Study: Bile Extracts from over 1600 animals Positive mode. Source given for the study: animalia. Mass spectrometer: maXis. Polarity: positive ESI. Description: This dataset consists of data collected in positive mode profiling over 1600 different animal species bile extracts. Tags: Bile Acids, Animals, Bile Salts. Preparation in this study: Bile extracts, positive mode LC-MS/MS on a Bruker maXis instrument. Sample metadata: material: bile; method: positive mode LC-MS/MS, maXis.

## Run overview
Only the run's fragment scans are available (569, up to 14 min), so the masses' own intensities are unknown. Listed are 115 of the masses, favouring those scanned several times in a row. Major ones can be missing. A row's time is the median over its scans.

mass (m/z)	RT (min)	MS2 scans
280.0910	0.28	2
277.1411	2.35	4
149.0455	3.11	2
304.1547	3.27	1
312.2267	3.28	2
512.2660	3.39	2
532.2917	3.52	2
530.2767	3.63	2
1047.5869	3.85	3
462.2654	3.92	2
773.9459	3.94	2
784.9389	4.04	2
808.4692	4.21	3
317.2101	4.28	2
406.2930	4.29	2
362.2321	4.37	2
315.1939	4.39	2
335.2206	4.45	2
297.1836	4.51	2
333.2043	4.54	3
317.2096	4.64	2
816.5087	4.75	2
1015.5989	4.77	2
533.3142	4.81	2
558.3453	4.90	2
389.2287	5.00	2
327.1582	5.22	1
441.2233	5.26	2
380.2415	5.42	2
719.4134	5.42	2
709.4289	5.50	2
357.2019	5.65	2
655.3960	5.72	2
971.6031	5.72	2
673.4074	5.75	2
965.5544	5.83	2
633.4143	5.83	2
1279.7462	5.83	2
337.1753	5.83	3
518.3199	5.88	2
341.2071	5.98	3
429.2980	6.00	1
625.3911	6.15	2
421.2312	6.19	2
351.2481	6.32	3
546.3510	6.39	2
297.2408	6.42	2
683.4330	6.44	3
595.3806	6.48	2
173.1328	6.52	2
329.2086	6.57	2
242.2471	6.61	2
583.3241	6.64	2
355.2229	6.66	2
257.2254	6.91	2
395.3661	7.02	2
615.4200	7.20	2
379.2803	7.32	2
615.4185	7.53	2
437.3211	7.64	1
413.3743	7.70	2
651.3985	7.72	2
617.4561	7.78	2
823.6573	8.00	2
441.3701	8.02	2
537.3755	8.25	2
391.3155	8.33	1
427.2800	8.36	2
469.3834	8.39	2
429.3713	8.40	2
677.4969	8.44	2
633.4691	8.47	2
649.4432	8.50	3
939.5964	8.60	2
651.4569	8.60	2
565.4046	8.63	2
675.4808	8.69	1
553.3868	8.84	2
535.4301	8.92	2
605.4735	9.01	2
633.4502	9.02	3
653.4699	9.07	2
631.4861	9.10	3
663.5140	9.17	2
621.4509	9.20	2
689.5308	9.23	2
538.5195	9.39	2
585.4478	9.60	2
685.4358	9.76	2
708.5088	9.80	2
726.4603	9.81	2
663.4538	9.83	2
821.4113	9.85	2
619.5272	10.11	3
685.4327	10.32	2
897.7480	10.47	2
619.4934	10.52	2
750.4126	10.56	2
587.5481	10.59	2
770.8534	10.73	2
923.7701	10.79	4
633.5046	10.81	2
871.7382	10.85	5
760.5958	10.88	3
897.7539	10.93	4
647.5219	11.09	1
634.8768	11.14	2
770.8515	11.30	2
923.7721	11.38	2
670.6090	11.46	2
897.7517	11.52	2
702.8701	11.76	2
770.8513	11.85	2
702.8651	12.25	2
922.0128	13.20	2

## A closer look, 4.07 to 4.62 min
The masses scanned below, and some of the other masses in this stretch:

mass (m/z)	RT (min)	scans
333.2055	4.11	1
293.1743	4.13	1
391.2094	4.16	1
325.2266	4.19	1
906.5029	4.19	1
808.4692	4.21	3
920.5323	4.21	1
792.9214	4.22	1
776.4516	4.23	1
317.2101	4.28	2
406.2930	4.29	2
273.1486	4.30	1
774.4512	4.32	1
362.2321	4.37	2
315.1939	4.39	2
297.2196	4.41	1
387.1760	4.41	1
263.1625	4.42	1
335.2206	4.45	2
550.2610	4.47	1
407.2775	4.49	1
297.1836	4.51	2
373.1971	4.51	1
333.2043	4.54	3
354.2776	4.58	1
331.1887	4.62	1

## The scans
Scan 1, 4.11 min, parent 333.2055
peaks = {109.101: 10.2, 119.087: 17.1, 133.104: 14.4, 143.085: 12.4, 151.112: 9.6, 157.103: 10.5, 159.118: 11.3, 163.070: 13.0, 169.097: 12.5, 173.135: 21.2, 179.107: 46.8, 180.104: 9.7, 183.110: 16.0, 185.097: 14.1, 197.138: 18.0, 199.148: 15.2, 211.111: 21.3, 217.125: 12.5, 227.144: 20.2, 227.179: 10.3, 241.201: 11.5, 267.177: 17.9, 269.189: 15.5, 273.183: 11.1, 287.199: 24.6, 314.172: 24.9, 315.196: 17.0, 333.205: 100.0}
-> C20H29O4+; most likely C20H28O4 as [M+H]+. No structure assigned.

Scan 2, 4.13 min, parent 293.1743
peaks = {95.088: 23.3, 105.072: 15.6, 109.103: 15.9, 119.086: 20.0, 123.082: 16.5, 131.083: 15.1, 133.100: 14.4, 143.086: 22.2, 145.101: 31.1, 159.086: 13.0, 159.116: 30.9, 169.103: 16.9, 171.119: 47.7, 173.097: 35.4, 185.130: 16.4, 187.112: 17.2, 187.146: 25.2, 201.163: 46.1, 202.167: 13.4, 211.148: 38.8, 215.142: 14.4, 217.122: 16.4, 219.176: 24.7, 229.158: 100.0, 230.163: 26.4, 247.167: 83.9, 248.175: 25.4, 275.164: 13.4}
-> C17H25O4+; most likely C17H24O4 as [M+H]+. No structure assigned. Confidence 0.95.
Structure candidates for C17H24O4 [M+H]+, most likely first:
- Aquilarabietic acid K, CC1(C(=O)O)CCCC2(C)C3CCC(=O)CC3C(=O)CC12, p=37%
- CC1(C(=O)O)CCCC2(C)C3CCC(=O)C(O)=C3CCC12, p=6%
- CC1(C(=O)O)CCCC2(C)C1CCC13OC1C(=O)CCC23, p=4%
- not listed, p=53%

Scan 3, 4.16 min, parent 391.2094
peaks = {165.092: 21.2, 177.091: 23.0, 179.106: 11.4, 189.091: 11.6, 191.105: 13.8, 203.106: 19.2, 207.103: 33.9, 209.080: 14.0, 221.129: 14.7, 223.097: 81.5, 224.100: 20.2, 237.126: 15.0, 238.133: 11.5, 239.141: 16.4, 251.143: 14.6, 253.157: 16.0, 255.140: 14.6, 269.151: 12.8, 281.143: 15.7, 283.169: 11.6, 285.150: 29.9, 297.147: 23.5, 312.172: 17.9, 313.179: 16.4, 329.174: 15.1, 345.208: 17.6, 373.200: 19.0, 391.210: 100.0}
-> C22H31O6+; most likely C22H30O6 as [M+H]+. No structure assigned. Confidence 0.84. Class: Prenol lipids.
Structure candidates for C22H30O6 [M+H]+, most likely first:
- Neoquassin, COC1=CC(C)C2CC3OC(O)CC4C(C)=C(OC)C(=O)C(C2(C)C1=O)C34C, p=47%
- COC1=CC(C)C2CC(O)C3(C)C(CC=O)C(C)=C(OC)C(=O)C3C2(C)C1=O, p=10%
- not listed, p=43%

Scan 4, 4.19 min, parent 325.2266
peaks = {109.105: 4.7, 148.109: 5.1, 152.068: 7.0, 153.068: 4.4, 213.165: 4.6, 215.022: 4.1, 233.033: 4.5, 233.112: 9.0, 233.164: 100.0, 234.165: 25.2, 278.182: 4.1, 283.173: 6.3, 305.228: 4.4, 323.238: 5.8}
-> Tentative composition C21H29N2O+. Confidence 0.89. Class: Carboxylic acids and derivatives.

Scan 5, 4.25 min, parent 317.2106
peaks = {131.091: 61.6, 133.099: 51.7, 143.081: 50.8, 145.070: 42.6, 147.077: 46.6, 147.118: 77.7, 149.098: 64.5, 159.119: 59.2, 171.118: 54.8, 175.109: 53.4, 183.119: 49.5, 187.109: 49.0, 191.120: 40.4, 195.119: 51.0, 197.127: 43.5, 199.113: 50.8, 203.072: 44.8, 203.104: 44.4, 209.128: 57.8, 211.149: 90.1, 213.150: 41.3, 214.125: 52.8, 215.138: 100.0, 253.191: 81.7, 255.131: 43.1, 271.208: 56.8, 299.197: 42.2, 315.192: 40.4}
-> C20H29O3+; most likely C20H28O3 as [M+H]+. No structure assigned. Much of the strong signal is not assigned to this ion.

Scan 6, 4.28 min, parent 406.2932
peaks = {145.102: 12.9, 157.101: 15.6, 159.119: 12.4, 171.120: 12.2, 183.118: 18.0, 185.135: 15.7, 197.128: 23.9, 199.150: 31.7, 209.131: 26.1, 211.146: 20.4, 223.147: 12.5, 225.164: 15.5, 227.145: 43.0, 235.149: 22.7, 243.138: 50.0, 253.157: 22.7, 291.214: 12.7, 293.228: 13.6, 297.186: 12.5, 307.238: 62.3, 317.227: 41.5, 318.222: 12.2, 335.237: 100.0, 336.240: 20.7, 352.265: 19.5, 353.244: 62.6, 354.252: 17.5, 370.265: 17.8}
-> Ion formula C24H40NO4+; adduct and structure open. A better scan would help confirm this. Much of the strong signal is not assigned to this ion.

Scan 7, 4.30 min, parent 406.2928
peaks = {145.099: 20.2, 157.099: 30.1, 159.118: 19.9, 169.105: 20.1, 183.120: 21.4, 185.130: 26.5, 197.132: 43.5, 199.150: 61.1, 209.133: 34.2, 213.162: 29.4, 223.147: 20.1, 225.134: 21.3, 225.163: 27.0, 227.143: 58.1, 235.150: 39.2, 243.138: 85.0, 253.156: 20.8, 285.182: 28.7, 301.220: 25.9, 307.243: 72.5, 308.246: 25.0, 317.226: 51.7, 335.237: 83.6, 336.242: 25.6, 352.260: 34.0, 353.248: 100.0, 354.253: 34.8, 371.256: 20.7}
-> Tentative composition C24H40NO4+. A better scan would help confirm this.

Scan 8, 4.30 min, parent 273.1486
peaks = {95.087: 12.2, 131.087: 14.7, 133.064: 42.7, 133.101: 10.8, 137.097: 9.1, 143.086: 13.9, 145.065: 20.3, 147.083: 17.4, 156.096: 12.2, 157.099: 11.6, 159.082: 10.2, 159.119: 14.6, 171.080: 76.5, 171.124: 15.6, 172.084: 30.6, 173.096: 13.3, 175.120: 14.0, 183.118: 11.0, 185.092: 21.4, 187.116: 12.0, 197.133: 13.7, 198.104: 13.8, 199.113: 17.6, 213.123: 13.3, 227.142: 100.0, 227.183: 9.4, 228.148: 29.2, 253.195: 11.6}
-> Ion formula C17H21O3+; adduct and structure open. Confidence 0.96.
Structure candidates for C17H20O3 [M+H]+, most likely first:
- COc1ccc2c(c1)CCC1=C2CCC(C(=O)O)C1C, p=21%
- CC12CCC3c4ccc(O)cc4CCC3C1COC2=O, p=11%
- not listed, p=68%

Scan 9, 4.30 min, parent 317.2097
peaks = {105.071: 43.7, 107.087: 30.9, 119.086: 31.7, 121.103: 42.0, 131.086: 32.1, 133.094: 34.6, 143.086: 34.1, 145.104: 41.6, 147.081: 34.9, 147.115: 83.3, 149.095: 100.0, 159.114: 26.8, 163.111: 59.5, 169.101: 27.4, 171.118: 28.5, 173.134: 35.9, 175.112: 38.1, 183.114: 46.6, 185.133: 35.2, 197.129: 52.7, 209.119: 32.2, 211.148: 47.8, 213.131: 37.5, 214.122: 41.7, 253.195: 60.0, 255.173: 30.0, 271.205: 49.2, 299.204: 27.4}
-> Ion formula C20H29O3+; adduct and structure open. A better scan would help confirm this.

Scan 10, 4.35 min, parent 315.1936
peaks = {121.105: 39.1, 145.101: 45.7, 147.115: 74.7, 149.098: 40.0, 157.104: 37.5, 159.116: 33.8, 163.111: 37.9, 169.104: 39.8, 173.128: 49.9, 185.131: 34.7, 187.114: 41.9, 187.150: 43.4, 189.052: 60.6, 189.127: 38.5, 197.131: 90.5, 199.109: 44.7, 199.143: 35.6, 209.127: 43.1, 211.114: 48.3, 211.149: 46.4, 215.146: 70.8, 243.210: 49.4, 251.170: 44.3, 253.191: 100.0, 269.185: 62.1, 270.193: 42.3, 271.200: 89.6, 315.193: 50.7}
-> Ion formula C20H27O3+; adduct and structure open. Much of the strong signal is not assigned to this ion.

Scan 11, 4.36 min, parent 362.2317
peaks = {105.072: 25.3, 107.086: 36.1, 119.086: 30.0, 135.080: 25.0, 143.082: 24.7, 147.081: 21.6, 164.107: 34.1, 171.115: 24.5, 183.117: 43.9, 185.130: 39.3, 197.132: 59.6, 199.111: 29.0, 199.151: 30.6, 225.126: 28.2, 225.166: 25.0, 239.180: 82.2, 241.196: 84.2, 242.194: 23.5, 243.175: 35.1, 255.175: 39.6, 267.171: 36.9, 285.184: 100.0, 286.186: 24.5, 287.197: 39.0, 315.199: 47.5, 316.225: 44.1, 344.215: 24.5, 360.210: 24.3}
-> C21H32NO4+; most likely C21H31NO4 as [M+H]+. No structure assigned. Confidence 0.82.

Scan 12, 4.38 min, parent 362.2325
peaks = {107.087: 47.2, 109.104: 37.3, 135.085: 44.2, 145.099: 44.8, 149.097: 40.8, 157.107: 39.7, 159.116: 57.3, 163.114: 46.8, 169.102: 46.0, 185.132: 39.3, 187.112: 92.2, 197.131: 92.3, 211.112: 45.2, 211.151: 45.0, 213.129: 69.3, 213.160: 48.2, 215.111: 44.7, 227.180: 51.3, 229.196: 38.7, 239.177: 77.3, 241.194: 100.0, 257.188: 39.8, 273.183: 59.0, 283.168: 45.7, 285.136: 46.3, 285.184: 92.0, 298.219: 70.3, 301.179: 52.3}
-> Tentative composition C21H32NO4+.

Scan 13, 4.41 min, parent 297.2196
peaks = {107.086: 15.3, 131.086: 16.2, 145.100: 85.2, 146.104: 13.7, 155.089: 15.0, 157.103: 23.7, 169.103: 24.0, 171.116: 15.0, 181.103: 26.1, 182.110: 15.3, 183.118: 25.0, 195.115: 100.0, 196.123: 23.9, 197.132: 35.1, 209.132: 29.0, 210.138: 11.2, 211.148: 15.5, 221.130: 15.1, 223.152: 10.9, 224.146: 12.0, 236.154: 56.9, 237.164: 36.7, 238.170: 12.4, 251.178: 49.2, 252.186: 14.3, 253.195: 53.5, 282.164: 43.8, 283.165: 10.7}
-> Tentative composition C21H29O+. Confidence 0.54.

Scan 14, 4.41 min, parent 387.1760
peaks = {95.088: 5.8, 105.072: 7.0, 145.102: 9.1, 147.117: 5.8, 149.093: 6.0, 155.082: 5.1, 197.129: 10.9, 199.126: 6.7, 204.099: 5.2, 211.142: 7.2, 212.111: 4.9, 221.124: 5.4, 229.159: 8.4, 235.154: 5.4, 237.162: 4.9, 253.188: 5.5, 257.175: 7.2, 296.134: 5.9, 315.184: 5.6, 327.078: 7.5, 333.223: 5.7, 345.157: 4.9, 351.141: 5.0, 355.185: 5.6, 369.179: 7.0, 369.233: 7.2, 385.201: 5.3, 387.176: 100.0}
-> C20H28NaO6+; most likely C20H28O6 as [M+Na]+. No structure assigned.

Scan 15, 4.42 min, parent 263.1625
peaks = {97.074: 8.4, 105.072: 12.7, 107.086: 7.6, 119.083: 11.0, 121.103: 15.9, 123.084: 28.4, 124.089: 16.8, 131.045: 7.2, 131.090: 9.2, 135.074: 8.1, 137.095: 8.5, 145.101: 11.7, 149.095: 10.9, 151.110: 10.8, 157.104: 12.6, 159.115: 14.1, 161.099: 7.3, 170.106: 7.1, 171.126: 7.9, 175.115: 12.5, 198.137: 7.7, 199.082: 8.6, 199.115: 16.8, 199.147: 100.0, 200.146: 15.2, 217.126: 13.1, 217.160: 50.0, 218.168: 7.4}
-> Ion formula C16H23O3+; adduct and structure open. Confidence 0.93.

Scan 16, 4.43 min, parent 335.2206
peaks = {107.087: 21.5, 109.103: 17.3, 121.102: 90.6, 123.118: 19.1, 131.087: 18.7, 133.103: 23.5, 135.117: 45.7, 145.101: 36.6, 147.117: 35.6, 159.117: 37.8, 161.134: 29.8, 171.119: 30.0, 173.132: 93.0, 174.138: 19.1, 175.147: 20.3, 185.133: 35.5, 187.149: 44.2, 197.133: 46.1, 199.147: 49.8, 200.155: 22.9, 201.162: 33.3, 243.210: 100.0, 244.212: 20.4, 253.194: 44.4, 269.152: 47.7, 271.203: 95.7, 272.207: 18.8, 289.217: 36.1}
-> C20H31O4+; most likely C20H30O4 as [M+H]+. No structure assigned. Confidence 0.91.
Structure candidates for C20H30O4 [M+H]+, most likely first:
- C=CC1(C)CC(O)C2(CCC3C(C)(C(=O)O)CCCC3(C)C2=O)C1, p=11%
- CC1(C(=O)O)CCCC2(C)C3CCC4CC3(CCC12)CC4C(=O)O, p=10%
- Agathic acid, C=C1CCC2C(C)(C(=O)O)CCCC2(C)C1CCC(C)=CC(=O)O, p=5%
- CC12CCC3C4(C)CCCC(C)(C(=O)O)C4CCC3(C1)C(O)C2=O, p=4%
- CC1C(=O)C23CCC4C(C)(C(=O)O)CCCC4(C)C2(O)CCC1C3, p=4%
- not listed, p=66%

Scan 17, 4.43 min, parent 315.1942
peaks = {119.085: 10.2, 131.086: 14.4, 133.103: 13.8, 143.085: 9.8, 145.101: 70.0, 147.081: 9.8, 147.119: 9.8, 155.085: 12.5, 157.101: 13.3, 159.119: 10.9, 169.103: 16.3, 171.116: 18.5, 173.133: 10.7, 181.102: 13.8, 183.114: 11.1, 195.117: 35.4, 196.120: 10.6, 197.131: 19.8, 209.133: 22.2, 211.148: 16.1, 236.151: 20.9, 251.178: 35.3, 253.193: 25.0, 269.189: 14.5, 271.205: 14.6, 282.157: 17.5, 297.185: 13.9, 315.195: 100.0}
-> Ion formula C20H27O3+; adduct and structure open. Confidence 1.00. Class: Prenol lipids.

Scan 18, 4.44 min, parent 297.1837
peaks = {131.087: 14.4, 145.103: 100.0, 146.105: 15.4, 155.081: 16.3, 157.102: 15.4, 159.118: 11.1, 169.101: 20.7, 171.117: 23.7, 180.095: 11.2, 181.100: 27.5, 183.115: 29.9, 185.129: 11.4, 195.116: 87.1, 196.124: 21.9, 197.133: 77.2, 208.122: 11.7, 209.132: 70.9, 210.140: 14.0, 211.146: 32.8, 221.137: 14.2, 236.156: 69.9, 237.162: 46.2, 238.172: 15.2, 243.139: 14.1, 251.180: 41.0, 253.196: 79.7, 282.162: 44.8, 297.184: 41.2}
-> Ion formula C20H25O2+; adduct and structure open. Confidence 0.99.
Structure candidates, most likely first:
- CC(C)(O)c1ccc2c(c1)C(O)CC1C(C)(C(=O)O)CCCC21C as [M+H-2H2O]+, p=20%
- 15-Hydroxy-6-en-dehydroabietic acid, CC(C)(O)c1ccc2c(c1)C=CC1C(C)(C(=O)O)CCCC21C as [M+H-H2O]+, p=6%
- CC1=C(C(=O)O)CCC2(C)c3ccc(C(C)(C)O)cc3CCC12 as [M+H-H2O]+, p=3%
- not listed, p=71%

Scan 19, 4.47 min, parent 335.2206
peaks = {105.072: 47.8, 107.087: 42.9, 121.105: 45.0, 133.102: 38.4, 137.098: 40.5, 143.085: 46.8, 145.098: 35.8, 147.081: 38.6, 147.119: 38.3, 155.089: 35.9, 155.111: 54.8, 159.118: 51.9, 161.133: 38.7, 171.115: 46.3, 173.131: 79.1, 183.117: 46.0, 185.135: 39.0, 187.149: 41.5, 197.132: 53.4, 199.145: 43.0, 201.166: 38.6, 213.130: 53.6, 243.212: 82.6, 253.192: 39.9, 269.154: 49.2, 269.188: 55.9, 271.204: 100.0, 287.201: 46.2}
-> Ion formula C20H31O4+; adduct and structure open.

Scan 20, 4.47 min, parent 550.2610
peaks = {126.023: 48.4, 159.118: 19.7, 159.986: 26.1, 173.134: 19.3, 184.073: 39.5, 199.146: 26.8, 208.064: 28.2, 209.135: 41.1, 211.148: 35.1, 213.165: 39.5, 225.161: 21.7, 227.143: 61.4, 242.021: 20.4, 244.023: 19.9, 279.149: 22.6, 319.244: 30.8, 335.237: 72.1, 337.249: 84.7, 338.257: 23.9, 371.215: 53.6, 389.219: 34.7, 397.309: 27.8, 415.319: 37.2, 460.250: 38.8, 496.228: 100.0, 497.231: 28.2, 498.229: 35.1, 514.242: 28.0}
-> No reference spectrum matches. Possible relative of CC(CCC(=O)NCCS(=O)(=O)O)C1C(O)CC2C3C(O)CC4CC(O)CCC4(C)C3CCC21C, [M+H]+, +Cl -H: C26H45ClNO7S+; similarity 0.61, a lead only. No formula scored well. Mass differences fit 2 H2O to 514.242, 3 H2O to 496.228.

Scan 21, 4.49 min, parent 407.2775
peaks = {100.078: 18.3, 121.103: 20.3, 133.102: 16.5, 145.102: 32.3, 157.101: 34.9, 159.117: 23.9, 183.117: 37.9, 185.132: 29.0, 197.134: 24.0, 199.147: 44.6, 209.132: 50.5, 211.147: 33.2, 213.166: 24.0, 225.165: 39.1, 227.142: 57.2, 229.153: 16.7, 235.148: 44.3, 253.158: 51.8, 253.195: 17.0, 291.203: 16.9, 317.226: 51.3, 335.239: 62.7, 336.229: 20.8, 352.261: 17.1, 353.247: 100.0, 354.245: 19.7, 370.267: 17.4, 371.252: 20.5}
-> Ion formula C24H39O5+; adduct and structure open. Confidence 1.00. Class: Steroids and steroid derivatives.

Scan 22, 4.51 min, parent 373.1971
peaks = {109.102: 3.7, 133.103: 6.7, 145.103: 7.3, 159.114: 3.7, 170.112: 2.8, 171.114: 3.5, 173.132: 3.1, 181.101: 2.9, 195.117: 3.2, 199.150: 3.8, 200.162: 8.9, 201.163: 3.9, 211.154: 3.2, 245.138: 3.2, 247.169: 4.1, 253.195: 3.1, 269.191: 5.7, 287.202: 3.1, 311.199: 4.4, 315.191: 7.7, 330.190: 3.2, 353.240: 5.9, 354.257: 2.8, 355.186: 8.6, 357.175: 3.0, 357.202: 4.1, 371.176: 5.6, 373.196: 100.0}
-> Ion formula C20H30NaO5+; adduct and structure open. Confidence 0.97.
Structure candidates for C20H30O5 [M+Na]+, most likely first:
- Andrographolide, C=C1CCC2C(C)(CO)C(O)CCC2(C)C1CC=C1C(=O)OCC1O, p=28%
- CC12CCC3C(C)(CO)C(O)CCC3(C)C1CC(C1=CCOC1=O)O2, p=10%
- not listed, p=62%

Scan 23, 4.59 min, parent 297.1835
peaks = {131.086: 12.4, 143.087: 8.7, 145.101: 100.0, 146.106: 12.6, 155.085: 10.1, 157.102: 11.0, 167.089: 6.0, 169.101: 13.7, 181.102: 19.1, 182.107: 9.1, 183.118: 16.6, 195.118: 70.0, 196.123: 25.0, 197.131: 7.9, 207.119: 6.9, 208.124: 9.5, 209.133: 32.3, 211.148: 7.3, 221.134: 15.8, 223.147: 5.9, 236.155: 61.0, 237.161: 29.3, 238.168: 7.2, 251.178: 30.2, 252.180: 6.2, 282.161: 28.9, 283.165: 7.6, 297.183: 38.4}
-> Ion formula C20H25O2+; adduct and structure open. Confidence 1.00.

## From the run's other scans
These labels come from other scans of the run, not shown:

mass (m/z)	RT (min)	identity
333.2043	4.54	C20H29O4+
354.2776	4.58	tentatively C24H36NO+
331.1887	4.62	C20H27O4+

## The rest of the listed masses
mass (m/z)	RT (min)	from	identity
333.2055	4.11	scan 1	probably C20H28O4 [M+H]+
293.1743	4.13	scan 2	probably C17H24O4 [M+H]+
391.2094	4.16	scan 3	probably C22H30O6 [M+H]+
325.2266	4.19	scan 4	tentatively C21H29N2O+
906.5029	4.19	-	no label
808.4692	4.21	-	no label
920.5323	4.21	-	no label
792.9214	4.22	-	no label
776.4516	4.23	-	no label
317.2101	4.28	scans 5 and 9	probably C20H28O3 [M+H]+ (the spectrum may be mixed)
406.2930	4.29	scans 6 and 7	probably C24H40NO4+ (the spectrum may be mixed)
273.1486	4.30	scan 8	C17H21O3+
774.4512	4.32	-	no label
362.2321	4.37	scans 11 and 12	probably C21H31NO4 [M+H]+
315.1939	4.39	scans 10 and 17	probably C20H27O3+ (the spectrum may be mixed)
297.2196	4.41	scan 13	tentatively C21H29O+
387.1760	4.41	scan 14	probably C20H28O6 [M+Na]+
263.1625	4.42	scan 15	C16H23O3+
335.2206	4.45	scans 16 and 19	probably C20H30O4 [M+H]+
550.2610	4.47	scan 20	no label
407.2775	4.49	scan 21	C24H39O5+
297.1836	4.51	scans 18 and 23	C20H25O2+
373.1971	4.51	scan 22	C20H30NaO5+